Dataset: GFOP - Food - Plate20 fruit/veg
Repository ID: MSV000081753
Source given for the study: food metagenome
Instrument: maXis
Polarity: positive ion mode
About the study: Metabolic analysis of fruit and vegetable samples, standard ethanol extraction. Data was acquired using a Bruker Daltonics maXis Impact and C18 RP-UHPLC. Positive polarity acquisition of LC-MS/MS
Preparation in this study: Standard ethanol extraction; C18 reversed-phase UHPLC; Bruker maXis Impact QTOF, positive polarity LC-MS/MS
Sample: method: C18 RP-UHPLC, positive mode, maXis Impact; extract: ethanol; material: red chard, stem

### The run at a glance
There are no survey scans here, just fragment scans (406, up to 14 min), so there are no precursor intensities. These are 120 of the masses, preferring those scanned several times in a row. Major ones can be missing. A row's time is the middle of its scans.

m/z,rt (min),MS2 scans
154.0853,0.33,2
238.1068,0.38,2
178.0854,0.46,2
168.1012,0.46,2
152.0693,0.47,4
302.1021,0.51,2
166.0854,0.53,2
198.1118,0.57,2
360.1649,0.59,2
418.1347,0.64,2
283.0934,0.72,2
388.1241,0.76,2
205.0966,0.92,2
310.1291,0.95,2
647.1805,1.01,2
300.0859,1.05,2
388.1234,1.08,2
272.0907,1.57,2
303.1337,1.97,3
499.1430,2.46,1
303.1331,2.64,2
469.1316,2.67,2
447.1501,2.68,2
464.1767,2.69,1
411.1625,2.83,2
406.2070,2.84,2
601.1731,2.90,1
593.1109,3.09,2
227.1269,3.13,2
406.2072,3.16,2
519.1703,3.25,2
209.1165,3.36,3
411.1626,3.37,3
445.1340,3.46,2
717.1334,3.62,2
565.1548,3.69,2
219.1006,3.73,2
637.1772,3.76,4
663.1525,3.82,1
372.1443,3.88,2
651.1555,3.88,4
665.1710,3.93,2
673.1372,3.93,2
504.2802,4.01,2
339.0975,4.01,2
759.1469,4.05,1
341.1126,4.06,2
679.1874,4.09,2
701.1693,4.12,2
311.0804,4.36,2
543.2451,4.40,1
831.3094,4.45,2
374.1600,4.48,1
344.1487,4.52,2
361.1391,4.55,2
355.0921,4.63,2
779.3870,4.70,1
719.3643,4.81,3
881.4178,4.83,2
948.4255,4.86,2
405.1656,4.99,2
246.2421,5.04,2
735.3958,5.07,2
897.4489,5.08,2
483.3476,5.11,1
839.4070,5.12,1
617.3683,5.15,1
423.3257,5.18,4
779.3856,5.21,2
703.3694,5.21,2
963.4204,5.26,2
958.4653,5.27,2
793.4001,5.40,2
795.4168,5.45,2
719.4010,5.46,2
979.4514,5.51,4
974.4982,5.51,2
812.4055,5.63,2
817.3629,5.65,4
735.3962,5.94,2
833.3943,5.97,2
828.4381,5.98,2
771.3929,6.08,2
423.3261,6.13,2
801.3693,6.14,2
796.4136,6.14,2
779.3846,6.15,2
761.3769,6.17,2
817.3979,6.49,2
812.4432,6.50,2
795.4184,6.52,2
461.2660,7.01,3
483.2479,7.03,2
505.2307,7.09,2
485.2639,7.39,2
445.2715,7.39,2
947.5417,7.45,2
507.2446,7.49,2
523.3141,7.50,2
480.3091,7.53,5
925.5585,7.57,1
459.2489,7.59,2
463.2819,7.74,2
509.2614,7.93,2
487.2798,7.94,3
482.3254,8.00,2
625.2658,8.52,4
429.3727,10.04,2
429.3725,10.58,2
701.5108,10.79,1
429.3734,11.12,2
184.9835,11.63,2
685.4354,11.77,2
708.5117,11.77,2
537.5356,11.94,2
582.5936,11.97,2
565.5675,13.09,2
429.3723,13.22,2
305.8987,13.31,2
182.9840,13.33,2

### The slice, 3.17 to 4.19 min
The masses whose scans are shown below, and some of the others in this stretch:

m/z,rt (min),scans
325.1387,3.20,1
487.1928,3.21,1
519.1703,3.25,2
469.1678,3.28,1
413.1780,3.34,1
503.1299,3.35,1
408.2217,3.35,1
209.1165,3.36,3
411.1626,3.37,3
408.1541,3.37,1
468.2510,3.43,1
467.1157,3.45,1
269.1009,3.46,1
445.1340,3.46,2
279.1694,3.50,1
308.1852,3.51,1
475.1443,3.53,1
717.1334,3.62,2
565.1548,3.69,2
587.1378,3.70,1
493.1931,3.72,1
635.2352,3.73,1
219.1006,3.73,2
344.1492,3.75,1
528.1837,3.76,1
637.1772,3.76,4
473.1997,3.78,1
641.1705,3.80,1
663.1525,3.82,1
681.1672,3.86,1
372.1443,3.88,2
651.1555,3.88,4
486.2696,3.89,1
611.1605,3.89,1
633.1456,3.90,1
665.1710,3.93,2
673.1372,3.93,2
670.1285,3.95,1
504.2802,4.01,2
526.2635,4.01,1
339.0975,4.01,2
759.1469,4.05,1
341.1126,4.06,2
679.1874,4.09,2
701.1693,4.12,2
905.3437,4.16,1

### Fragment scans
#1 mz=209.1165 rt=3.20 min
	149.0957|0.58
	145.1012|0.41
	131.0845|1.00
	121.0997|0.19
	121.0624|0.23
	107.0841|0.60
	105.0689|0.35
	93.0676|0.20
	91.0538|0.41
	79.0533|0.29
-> Composition C12H17O3+; not identified further.
Peaks:
  79.0533 = C6H7+
  91.0538 = C7H7+
  105.0689 = C8H9+
  107.0841 = C8H11+
  121.0997 = C9H13+ (loss of C3H4O3)
  131.0845 = C10H11+ (loss of C2H6O3)
  145.1012 = C11H13+ (loss of CH2O2 + H2O)
  149.0957 = C10H13O+ (loss of C2H4O2)

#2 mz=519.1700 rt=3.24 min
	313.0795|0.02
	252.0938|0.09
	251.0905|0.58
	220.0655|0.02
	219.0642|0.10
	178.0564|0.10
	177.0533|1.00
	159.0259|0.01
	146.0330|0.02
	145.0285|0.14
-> Composition C22H31O14+; not identified further.
Peaks:
  145.0285 = C9H5O2+
  177.0533 = C10H9O3+
  219.0642 = C12H11O4+
  251.0905 = C13H15O5+

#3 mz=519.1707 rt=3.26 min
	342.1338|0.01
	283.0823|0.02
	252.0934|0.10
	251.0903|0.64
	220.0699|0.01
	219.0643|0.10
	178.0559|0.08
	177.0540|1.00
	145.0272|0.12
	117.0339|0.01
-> Composition C22H31O14+; not identified further.
Peaks:
  145.0272 = C9H5O2+
  177.0540 = C10H9O3+
  219.0643 = C12H11O4+
  251.0903 = C13H15O5+

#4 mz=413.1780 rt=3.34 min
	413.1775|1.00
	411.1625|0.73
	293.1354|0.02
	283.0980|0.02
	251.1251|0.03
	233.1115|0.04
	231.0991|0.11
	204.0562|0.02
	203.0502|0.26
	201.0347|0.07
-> C18H30NaO9+; most likely C18H30O9 as [M+Na]+. No structure assigned.

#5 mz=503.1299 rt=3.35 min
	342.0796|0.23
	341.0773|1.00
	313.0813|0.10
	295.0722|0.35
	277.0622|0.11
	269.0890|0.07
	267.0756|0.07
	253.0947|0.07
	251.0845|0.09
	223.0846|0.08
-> C23H23N2O11+; most likely C23H22N2O11 as [M+H]+. No structure assigned.
Peaks:
  223.0846 = C14H11N2O+
  253.0947 = C15H13N2O2+
  267.0756 = C15H11N2O3+
  269.0890 = C15H13N2O3+
  295.0722 = C21H11O2+
Ranked candidates for C23H22N2O11 [M+H]+:
  O=C(O)c1cc(C=Cn2ccc3cc(OC4OC(CO)C(O)C(O)C4O)c(O)cc32)cc(C(=O)O)n1 (44%)
  something else (56%)

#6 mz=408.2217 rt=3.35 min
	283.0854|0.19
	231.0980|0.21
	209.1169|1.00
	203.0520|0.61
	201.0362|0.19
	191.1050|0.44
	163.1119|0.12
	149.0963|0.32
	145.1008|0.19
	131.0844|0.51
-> Appears at about the same time as scan 4, and the two masses fit one molecule, C18H30O9, as [M+Na]+ there and [M+NH4]+ here. That would make the ion C18H34NO9+.
Peaks:
  131.0844 = C10H11+
  145.1008 = C11H13+
  149.0963 = C10H13O+
  163.1119 = C11H15O+
  191.1050 = C12H15O2+
  201.0362 = C8H9O6+
  203.0520 = C8H11O6+
  209.1169 = C12H17O3+

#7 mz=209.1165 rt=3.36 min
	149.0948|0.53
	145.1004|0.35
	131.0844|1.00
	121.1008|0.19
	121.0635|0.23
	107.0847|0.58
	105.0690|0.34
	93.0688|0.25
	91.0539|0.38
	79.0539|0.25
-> Composition C12H17O3+; not identified further.
Peaks:
  79.0539 = C6H7+
  91.0539 = C7H7+
  93.0688 = C7H9+
  105.0690 = C8H9+
  107.0847 = C8H11+
  121.0635 = C8H9O+ (loss of C4H8O2)
  121.1008 = C9H13+ (loss of C3H4O3)
  131.0844 = C10H11+ (loss of C2H6O3)
  145.1004 = C11H13+ (loss of CH2O2 + H2O)
  149.0948 = C10H13O+ (loss of C2H4O2)

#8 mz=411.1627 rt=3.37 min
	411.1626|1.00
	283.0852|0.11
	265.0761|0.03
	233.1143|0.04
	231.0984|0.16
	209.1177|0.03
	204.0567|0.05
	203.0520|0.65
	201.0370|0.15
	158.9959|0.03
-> C18H28NaO9+; most likely C18H28O9 as [M+Na]+. No structure assigned.
Peaks:
  231.0984 = C12H16NaO3+
  411.1626 = precursor
Ranked candidates for C18H28O9 [M+Na]+:
  beta-Glucopyranosyl-11-hydroxyjasmonic acid, CC(C=CCC1C(=O)CCC1CC(=O)O)OC1OC(CO)C(O)C(O)C1O (10%)
  CC=CC(CC1C(=O)CCC1CC(=O)O)OC1OC(CO)C(O)C(O)C1O (8%)
  something else (82%)

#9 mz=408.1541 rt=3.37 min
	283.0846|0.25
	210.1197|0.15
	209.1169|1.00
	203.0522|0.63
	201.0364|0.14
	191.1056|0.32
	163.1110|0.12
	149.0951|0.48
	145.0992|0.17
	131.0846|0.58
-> Small ions: 131.0846 C10H11+. Tentative formulas, best first: C22H22N3O5+, score 0.26. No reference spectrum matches.

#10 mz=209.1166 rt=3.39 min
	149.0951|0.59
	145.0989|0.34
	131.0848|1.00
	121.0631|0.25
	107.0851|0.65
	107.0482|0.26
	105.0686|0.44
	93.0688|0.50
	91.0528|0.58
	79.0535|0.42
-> Composition C12H17O3+; not identified further.
Peaks:
  79.0535 = C6H7+
  91.0528 = C7H7+
  93.0688 = C7H9+
  105.0686 = C8H9+
  107.0482 = C7H7O+
  107.0851 = C8H11+
  121.0631 = C8H9O+ (loss of C4H8O2)
  131.0848 = C10H11+ (loss of C2H6O3)
  145.0989 = C11H13+ (loss of CH2O2 + H2O)
  149.0951 = C10H13O+ (loss of C2H4O2)

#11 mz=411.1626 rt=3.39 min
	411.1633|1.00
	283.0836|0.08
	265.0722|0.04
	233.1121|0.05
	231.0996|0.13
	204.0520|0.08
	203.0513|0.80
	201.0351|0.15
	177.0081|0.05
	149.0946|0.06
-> C18H28NaO9+; most likely C18H28O9 as [M+Na]+. No structure assigned.
Peaks:
  149.0946 = C10H13O+
  201.0351 = C6H10NaO6+
  203.0513 = C6H12NaO6+
  233.1121 = C12H18NaO3+
  411.1633 = precursor

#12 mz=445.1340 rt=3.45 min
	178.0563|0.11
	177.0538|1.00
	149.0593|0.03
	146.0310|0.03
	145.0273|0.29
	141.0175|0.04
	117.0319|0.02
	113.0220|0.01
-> C19H25O12+; most likely C19H24O12 as [M+H]+. No structure assigned.
Peaks:
  145.0273 = C9H5O2+
  177.0538 = C10H9O3+

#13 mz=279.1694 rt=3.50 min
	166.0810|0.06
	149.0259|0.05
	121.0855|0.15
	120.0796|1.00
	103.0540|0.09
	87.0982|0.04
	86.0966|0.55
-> [M+H]+ of C15H22N2O3; a weak lead is H-Phe-Leu-OH, CC(C)CC(NC(=O)C(N)Cc1ccccc1)C(=O)O or something close to it.
Peaks:
  86.0966 = C5H12N+
  103.0540 = C8H7+
  120.0796 = C8H10N+

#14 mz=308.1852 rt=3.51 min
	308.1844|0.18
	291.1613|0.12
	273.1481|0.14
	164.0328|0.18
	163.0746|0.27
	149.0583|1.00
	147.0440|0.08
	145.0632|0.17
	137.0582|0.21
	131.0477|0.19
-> Composition C17H26NO4+; not identified further.
Peaks:
  131.0477 = C9H7O+
  137.0582 = C8H9O2+
  145.0632 = C10H9O+
  147.0440 = C9H7O2+
  149.0583 = C9H9O2+
  163.0746 = C10H11O2+
  164.0328 = C8H6NO3+
  273.1481 = C17H21O3+ (loss of H2O + NH3)
  308.1844 = precursor

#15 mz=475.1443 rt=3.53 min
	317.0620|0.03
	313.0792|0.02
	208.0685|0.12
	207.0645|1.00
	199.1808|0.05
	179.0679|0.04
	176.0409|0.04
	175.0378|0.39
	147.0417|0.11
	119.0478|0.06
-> Composition C20H27O13+; not identified further.
Peaks:
  119.0478 = C8H7O+
  147.0417 = C9H7O2+
  175.0378 = C10H7O3+
  207.0645 = C11H11O4+

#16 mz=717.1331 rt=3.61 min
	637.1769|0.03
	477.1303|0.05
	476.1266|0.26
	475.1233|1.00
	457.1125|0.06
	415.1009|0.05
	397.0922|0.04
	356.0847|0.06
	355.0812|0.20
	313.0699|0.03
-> Tentative formulas, best first: C32H29O19+, score 0.19; C29H35O17P2+, score 0.19; C29H33O19S+, score 0.10. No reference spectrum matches.

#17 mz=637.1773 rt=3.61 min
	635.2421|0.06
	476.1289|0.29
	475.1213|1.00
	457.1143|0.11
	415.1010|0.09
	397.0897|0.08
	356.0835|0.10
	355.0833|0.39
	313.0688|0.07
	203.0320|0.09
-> C29H33O16+; most likely C29H32O16 as [M+H]+. No structure assigned.
Peaks:
  203.0320 = C11H7O4+
  313.0688 = C17H13O6+
  355.0833 = C12H19O12+
  397.0897 = C21H17O8+
  415.1010 = C21H19O9+
  457.1143 = C16H25O15+
  475.1213 = C23H23O11+

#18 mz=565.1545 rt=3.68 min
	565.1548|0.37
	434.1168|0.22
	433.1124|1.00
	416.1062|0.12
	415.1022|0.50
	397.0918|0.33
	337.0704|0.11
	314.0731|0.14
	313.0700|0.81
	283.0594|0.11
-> C26H29O14+; most likely C26H28O14 as [M+H]+. No structure assigned.
Peaks:
  283.0594 = C16H11O5+
  313.0700 = C17H13O6+
  337.0704 = C19H13O6+
  433.1124 = C21H21O10+
  565.1548 = precursor
Ranked candidates for C26H28O14 [M+H]+:
  Isovitexin 2''-O-arabinoside, O=c1cc(-c2ccc(O)cc2)oc2cc(O)c(C3OC(CO)C(O)C(O)C3OC3OCC(O)C(O)C3O)c(O)c12 (10%)
  O=c1cc(-c2ccc(O)cc2)oc2c(C3OC(CO)C(O)C(O)C3OC3OCC(O)C(O)C3O)c(O)cc(O)c12 (6%)
  O=c1cc(-c2ccc(O)cc2)oc2c(C3OC(CO)C(O)C(O)C3OC3OC(CO)C(O)C3O)c(O)cc(O)c12 (4%)
  something else (80%)

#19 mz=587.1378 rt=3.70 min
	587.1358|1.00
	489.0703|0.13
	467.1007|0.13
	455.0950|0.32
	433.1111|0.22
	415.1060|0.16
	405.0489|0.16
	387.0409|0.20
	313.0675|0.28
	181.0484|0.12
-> Elutes with scan 18, and together they fit one molecule, C26H28O14, as [M+H]+ there and [M+Na]+ here. [M+Na]+ of C26H28O14; a weak lead is O=c1cc(-c2ccc(O)cc2)oc2c(C3OC(CO)C(O)C(O)C3OC3OC(CO)C(O)C3O)c(O)cc(O)c12 or something close to it. This ion alone may not settle the call.
Peaks:
  181.0484 = C9H9O4+
  587.1358 = precursor

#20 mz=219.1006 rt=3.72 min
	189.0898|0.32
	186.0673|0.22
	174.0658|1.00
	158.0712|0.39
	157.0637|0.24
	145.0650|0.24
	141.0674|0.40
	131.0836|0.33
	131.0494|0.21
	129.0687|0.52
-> Composition C13H15O3+; not identified further.
Peaks:
  129.0687 = C10H9+ (loss of C3H6O3)
  131.0494 = C9H7O+ (loss of C4H8O2)
  131.0836 = C10H11+ (loss of C3H4O3)
  145.0650 = C10H9O+ (loss of C3H6O2)
  157.0637 = C11H9O+ (loss of C2H6O2)
  189.0898 = C12H13O2+ (loss of CH2O)

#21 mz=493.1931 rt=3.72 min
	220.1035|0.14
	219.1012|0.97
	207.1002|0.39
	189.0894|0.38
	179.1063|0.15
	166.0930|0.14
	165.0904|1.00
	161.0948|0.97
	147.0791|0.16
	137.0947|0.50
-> Composition C21H33O13+; not identified further.
Peaks:
  137.0947 = C9H13O+
  147.0791 = C10H11O+
  161.0948 = C11H13O+
  165.0904 = C10H13O2+
  179.1063 = C11H15O2+
  189.0894 = C12H13O2+
  207.1002 = C12H15O3+
  219.1012 = C13H15O3+

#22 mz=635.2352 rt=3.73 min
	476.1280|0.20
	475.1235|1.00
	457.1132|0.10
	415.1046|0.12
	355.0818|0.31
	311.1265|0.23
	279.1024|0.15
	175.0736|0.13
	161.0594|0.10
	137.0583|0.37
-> Tentative composition C31H39O14+.
Peaks:
  137.0583 = C8H9O2+
  161.0594 = C10H9O2+
  175.0736 = C11H11O2+
  311.1265 = C19H19O4+
  355.0818 = C12H19O12+
  415.1046 = C14H23O14+
  457.1132 = C23H21O10+
  475.1235 = C23H23O11+

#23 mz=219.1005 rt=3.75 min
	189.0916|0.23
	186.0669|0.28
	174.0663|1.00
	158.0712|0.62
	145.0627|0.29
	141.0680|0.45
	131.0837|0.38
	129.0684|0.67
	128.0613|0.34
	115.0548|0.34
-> Composition C13H15O3+; not identified further.
Peaks:
  129.0684 = C10H9+ (loss of C3H6O3)
  131.0837 = C10H11+ (loss of C3H4O3)
  141.0680 = C11H9+ (loss of C2H6O3)
  145.0627 = C10H9O+ (loss of C3H6O2)

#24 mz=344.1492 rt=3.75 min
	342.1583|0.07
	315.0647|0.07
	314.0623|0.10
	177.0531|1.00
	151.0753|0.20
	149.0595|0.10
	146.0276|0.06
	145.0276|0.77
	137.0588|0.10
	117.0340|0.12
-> [M+H]+ of C19H21NO5. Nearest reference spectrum n-feruloyl-3-methoxytyramine, COc1cc(C=CC(O)=NCCc2ccc(O)c(OC)c2)ccc1O; the fit is partial, so an isomer is as likely.
Peaks:
  117.0340 = C8H5O+
  145.0276 = C9H5O2+
  149.0595 = C9H9O2+
  151.0753 = C9H11O2+
  177.0531 = C10H9O3+

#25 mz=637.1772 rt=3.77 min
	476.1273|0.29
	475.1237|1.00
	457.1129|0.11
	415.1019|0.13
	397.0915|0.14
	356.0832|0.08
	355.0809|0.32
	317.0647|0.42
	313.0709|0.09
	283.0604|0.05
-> C29H33O16+; most likely C29H32O16 as [M+H]+. No structure assigned.

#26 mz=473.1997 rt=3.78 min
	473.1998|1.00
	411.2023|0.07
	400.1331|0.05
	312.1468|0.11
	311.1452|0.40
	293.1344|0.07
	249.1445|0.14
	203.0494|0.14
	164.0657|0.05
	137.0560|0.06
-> C20H34NaO11+; most likely C20H34O11 as [M+Na]+. No structure assigned.
Peaks:
  137.0560 = C6H10NaO2+
  293.1344 = C14H22NaO5+
  311.1452 = C14H24NaO6+
  473.1998 = precursor
Ranked candidates for C20H34O11 [M+Na]+:
  CC(CC=CCC(C)C(CC(=O)O)OC1OC(CO)C(O)C(O)C1O)C(O)CC(=O)O (10%)
  something else (90%)

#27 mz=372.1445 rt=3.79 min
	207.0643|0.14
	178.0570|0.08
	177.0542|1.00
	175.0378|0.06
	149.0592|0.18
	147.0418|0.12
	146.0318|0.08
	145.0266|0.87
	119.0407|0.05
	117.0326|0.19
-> Composition C20H22NO6+; not identified further.
Peaks:
  117.0326 = C8H5O+
  145.0266 = C9H5O2+
  147.0418 = C9H7O2+
  149.0592 = C9H9O2+
  175.0378 = C10H7O3+
  177.0542 = C10H9O3+
  207.0643 = C11H11O4+

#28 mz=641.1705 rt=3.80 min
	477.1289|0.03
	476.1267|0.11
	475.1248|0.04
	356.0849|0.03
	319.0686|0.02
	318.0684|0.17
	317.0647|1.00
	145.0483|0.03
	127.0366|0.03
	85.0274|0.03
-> C28H33O17+; most likely C28H32O17 as [M+H]+. No structure assigned.
Peaks:
  317.0647 = C16H13O7+
  475.1248 = C16H27O16+

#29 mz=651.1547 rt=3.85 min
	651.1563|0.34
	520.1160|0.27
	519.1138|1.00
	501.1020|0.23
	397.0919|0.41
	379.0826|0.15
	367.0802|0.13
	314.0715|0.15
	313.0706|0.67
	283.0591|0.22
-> [M+H]+ of C29H30O17; probably Vitexin 6''-O-malonyl 2''-O-xyloside, O=C(O)CC(=O)OCC1OC(c2c(O)cc(O)c3c(=O)cc(-c4ccc(O)cc4)oc23)C(OC2OCC(O)C(O)C2O)C(O)C1O or a near isomer.
Peaks:
  283.0591 = C16H11O5+
  313.0706 = C17H13O6+
  367.0802 = C20H15O7+
  379.0826 = C14H19O12+
  519.1138 = C24H23O13+
  651.1563 = precursor

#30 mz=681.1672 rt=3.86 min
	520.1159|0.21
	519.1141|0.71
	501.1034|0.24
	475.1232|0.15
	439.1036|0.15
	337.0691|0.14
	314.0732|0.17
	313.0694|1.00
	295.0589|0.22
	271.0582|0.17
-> [M+H]+ of C30H32O18; a weak lead is O=C(O)CC(=O)OCC1OC(c2c(O)cc(O)c3c(=O)cc(-c4ccc(O)cc4)oc23)C(OC2OC(CO)C(O)C(O)C2O)C(O)C1O or something close to it.
Peaks:
  271.0582 = C15H11O5+
  295.0589 = C17H11O5+
  313.0694 = C17H13O6+
  337.0691 = C19H13O6+
  439.1036 = C16H23O14+
Ranked candidates for C30H32O18 [M+H]+:
  O=C(O)CC(=O)OCC1OC(c2c(O)cc(O)c3c(=O)cc(-c4ccc(O)cc4)oc23)C(OC2OC(CO)C(O)C(O)C2O)C(O)C1O (42%)
  something else (58%)

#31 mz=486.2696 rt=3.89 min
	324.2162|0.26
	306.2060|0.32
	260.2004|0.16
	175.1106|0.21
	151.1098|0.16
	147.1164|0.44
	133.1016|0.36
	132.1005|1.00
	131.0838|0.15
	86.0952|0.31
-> C24H40NO9+; most likely C24H39NO9 as [M+H]+. No structure assigned.
Peaks:
  86.0952 = C5H12N+
  131.0838 = C10H11+
  132.1005 = C6H14NO2+
  147.1164 = C11H15+
  151.1098 = C10H15O+
  175.1106 = C12H15O+
  260.2004 = C17H26NO+
  306.2060 = C18H28NO3+
  324.2162 = C18H30NO4+
Ranked candidates:
  CCC=CCC1C(=O)CCC1CC(=O)NC(C(=O)OC1OC(CO)C(O)C(O)C1O)C(C)CC as [M+H]+ (in silico) (5%)
  CCC(C)C(NC(=O)CC1CCC(O)C1CC=CCCOC1OC(CO)C(O)C(O)C1O)C(=O)O as [M+H-H2O]+ (5%)
  something else (90%)

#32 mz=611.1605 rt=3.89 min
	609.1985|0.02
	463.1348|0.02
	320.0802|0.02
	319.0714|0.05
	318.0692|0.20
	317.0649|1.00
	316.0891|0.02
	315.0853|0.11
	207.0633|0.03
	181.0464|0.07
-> Composition C27H31O16+; not identified further.
Peaks:
  315.0853 = C17H15O6+
  317.0649 = C16H13O7+

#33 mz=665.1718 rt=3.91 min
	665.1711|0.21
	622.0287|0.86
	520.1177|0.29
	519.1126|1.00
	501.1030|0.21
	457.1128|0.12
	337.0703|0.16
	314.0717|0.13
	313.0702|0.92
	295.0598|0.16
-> C30H33O17+; most likely C30H32O17 as [M+H]+. No structure assigned.
Peaks:
  295.0598 = C17H11O5+
  313.0702 = C17H13O6+
  337.0703 = C19H13O6+
  519.1126 = C24H23O13+
  665.1711 = precursor
Ranked candidates for C30H32O17 [M+H]+:
  CC1OC(OC2C(c3c(O)cc(O)c4c(=O)cc(-c5ccc(O)cc5)oc34)OC(COC(=O)CC(=O)O)C(O)C2O)C(O)C(O)C1O (in silico) (19%)
  something else (81%)

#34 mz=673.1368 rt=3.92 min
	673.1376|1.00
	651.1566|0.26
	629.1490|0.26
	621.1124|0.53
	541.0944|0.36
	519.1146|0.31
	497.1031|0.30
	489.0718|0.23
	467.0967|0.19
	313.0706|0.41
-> Elutes with scan 29, and together they fit one molecule, C29H30O17, as [M+H]+ there and [M+Na]+ here. The ion is then C29H30NaO17+.
Peaks:
  489.0718 = C24H18NaO10+
  673.1376 = precursor

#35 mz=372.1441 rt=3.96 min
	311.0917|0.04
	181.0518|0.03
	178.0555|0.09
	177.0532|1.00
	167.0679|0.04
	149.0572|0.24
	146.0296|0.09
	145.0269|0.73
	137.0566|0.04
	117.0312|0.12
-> Composition C20H22NO6+; not identified further.
Peaks:
  145.0269 = C9H5O2+
  167.0679 = C9H11O3+
  177.0532 = C10H9O3+
  311.0917 = C18H15O5+ (loss of C2H7NO)

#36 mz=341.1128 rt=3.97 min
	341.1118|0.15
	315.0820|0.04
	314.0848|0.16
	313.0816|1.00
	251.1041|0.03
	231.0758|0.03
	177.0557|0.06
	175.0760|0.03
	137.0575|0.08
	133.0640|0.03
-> Tentative composition C18H17N2O5+. This scan alone may not settle the call.
Peaks:
  137.0575 = C8H9O2+
  313.0816 = C16H13N2O5+ (loss of C2H4)
  341.1118 = precursor

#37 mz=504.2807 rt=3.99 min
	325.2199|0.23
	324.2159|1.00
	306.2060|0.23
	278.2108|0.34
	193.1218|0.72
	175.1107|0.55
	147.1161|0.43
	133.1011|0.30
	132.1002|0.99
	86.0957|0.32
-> C24H42NO10+; most likely C24H41NO10 as [M+H]+. No structure assigned.
Peaks:
  86.0957 = C5H12N+
  132.1002 = C6H14NO2+
  147.1161 = C11H15+
  175.1107 = C12H15O+
  193.1218 = C12H17O2+
  278.2108 = C17H28NO2+
  306.2060 = C18H28NO3+
  324.2159 = C18H30NO4+
Ranked candidates for C24H41NO10 [M+H]+:
  CCC(C)C(NC(=O)CC1CCC(O)C1CC=CCCOC1OC(CO)C(O)C(O)C1O)C(=O)O (23%)
  something else (77%)

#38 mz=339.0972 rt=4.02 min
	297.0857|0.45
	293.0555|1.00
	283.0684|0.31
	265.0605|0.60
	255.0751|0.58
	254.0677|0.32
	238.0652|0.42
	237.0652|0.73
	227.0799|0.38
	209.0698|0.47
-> Composition C18H15N2O5+; not identified further.
Peaks:
  209.0698 = C13H9N2O+
  227.0799 = C13H11N2O2+
  237.0652 = C14H9N2O2+
  255.0751 = C14H11N2O3+ (loss of C4H4O2)
  265.0605 = C15H9N2O3+ (loss of C3H6O2)
  283.0684 = C15H11N2O4+ (loss of C3H4O)
  293.0555 = C16H9N2O4+ (loss of C2H6O)
  297.0857 = C16H13N2O4+ (loss of C2H2O)

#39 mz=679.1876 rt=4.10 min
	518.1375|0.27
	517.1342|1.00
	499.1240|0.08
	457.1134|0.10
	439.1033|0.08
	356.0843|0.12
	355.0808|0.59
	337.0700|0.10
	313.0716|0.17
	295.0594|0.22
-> C31H35O17+; most likely C31H34O17 as [M+H]+. No structure assigned.

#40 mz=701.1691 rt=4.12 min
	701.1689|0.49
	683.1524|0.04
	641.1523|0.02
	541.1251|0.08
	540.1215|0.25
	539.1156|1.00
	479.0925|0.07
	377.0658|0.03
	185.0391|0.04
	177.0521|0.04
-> Elutes with scan 39, and the two masses fit one molecule, C31H34O17, as [M+H]+ there and [M+Na]+ here. So this ion is probably C31H34NaO17+.
Peaks:
  683.1524 = C31H32NaO16+ (loss of H2O)
  701.1689 = precursor

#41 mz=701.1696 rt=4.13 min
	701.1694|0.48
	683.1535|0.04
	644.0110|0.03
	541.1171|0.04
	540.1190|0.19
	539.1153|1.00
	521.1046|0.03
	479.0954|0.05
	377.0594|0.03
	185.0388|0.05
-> Elutes with scan 39, and the two masses fit one molecule, C31H34O17, as [M+H]+ there and [M+Na]+ here. The ion is then C31H34NaO17+.

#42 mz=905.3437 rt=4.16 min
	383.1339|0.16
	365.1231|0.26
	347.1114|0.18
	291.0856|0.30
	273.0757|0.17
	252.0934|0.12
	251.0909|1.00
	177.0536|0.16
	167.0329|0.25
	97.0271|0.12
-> Tentative composition C44H57O20+.
Peaks:
  97.0271 = C5H5O2+
  167.0329 = C8H7O4+
  177.0536 = C10H9O3+
  251.0909 = C13H15O5+
  273.0757 = C15H13O5+
  291.0856 = C15H15O6+
  347.1114 = C18H19O7+
  383.1339 = C18H23O9+

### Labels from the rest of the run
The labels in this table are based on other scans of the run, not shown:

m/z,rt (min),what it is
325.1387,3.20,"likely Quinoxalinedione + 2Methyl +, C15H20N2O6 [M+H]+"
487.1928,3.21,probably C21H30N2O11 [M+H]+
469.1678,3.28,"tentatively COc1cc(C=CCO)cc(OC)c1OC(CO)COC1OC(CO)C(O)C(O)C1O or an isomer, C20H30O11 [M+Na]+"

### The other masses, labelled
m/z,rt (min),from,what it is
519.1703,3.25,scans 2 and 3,C22H31O14+
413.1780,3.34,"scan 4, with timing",probably [M+Na]+ of the molecule that gives 408.2217 (C18H30O9)
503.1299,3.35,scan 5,probably C23H22N2O11 [M+H]+
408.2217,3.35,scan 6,probably C18H30O9 [M+NH4]+
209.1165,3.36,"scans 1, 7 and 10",C12H17O3+
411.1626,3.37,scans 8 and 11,probably C18H28O9 [M+Na]+
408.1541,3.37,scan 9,not assigned
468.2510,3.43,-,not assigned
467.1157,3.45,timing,probably [M+Na]+ of the molecule that gives 445.1340 (C19H24O12)
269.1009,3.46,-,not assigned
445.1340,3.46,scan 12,probably C19H24O12 [M+H]+
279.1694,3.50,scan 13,"tentatively H-Phe-Leu-OH or an isomer, C15H22N2O3 [M+H]+"
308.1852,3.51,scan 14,C17H26NO4+
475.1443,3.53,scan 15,C20H27O13+
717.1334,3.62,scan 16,not assigned
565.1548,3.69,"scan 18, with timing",probably [M+H]+ of the molecule that gives 587.1378 (C26H28O14)
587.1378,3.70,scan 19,"tentatively O=c1cc(-c2ccc(O)cc2)oc2c(C3OC(CO)C(O)C(O)C3OC3OC(CO)C(O)C3O)c(O)cc(O)c12 or an isomer, C26H28O14 [M+Na]+"
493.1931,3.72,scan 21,C21H33O13+
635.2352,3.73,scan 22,tentatively C31H39O14+
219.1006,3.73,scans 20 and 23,C13H15O3+
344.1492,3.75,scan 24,"tentatively n-feruloyl-3-methoxytyramine or an isomer, C19H21NO5 [M+H]+"
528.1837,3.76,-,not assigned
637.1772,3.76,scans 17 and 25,probably C29H32O16 [M+H]+
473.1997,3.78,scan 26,probably C20H34O11 [M+Na]+
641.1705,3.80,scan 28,probably C28H32O17 [M+H]+
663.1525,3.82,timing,probably [M+Na]+ of the molecule that gives 641.1705 (C28H32O17)
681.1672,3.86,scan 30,"tentatively O=C(O)CC(=O)OCC1OC(c2c(O)cc(O)c3c(=O)cc(-c4ccc(O)cc4)oc23)C(OC2OC(CO)C(O)C(O)C2O)C(O)C1O or an isomer, C30H32O18 [M+H]+"
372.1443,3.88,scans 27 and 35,C20H22NO6+
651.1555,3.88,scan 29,"likely Vitexin 6''-O-malonyl 2''-O-xyloside or an isomer, C29H30O17 [M+H]+"
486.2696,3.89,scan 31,probably C24H39NO9 [M+H]+
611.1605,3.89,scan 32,C27H31O16+
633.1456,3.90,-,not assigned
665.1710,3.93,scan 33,probably C30H32O17 [M+H]+
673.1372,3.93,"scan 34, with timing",probably [M+Na]+ of the molecule that gives 651.1555 (likely Vitexin 6''-O-malonyl 2''-O-xyloside or an isomer)
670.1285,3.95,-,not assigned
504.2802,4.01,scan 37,probably C24H41NO10 [M+H]+
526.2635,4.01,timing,probably [M+Na]+ of the molecule that gives 504.2802 (C24H41NO10)
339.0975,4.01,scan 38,C18H15N2O5+
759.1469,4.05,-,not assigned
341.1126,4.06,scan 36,tentatively C18H17N2O5+
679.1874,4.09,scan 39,probably C31H34O17 [M+H]+
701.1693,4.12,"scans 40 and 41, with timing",probably [M+Na]+ of the molecule that gives 679.1874 (C31H34O17)
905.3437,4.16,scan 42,tentatively C44H57O20+

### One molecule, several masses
- At 3.35 min, 2 masses probably come from one molecule, C18H30O9: 408.2217 [M+NH4]+ and 413.1780 [M+Na]+.
- At 3.46 min, 2 masses probably come from one molecule, C19H24O12: 445.1340 [M+H]+ and 467.1157 [M+Na]+.
- At 3.70 min, 2 masses probably come from one molecule, tentatively O=c1cc(-c2ccc(O)cc2)oc2c(C3OC(CO)C(O)C(O)C3OC3OC(CO)C(O)C3O)c(O)cc(O)c12 or an isomer (C26H28O14): 587.1378 [M+Na]+ and 565.1548 [M+H]+.
- At 3.80 min, 2 masses probably come from one molecule, C28H32O17: 641.1705 [M+H]+ and 663.1525 [M+Na]+.
- At 3.88 min, 2 masses probably come from one molecule, likely Vitexin 6''-O-malonyl 2''-O-xyloside or an isomer (C29H30O17): 651.1555 [M+H]+ and 673.1372 [M+Na]+.
- At 4.01 min, 2 masses probably come from one molecule, C24H41NO10: 504.2802 [M+H]+ and 526.2635 [M+Na]+.
- At 4.09 min, 2 masses probably come from one molecule, C31H34O17: 679.1874 [M+H]+ and 701.1693 [M+Na]+.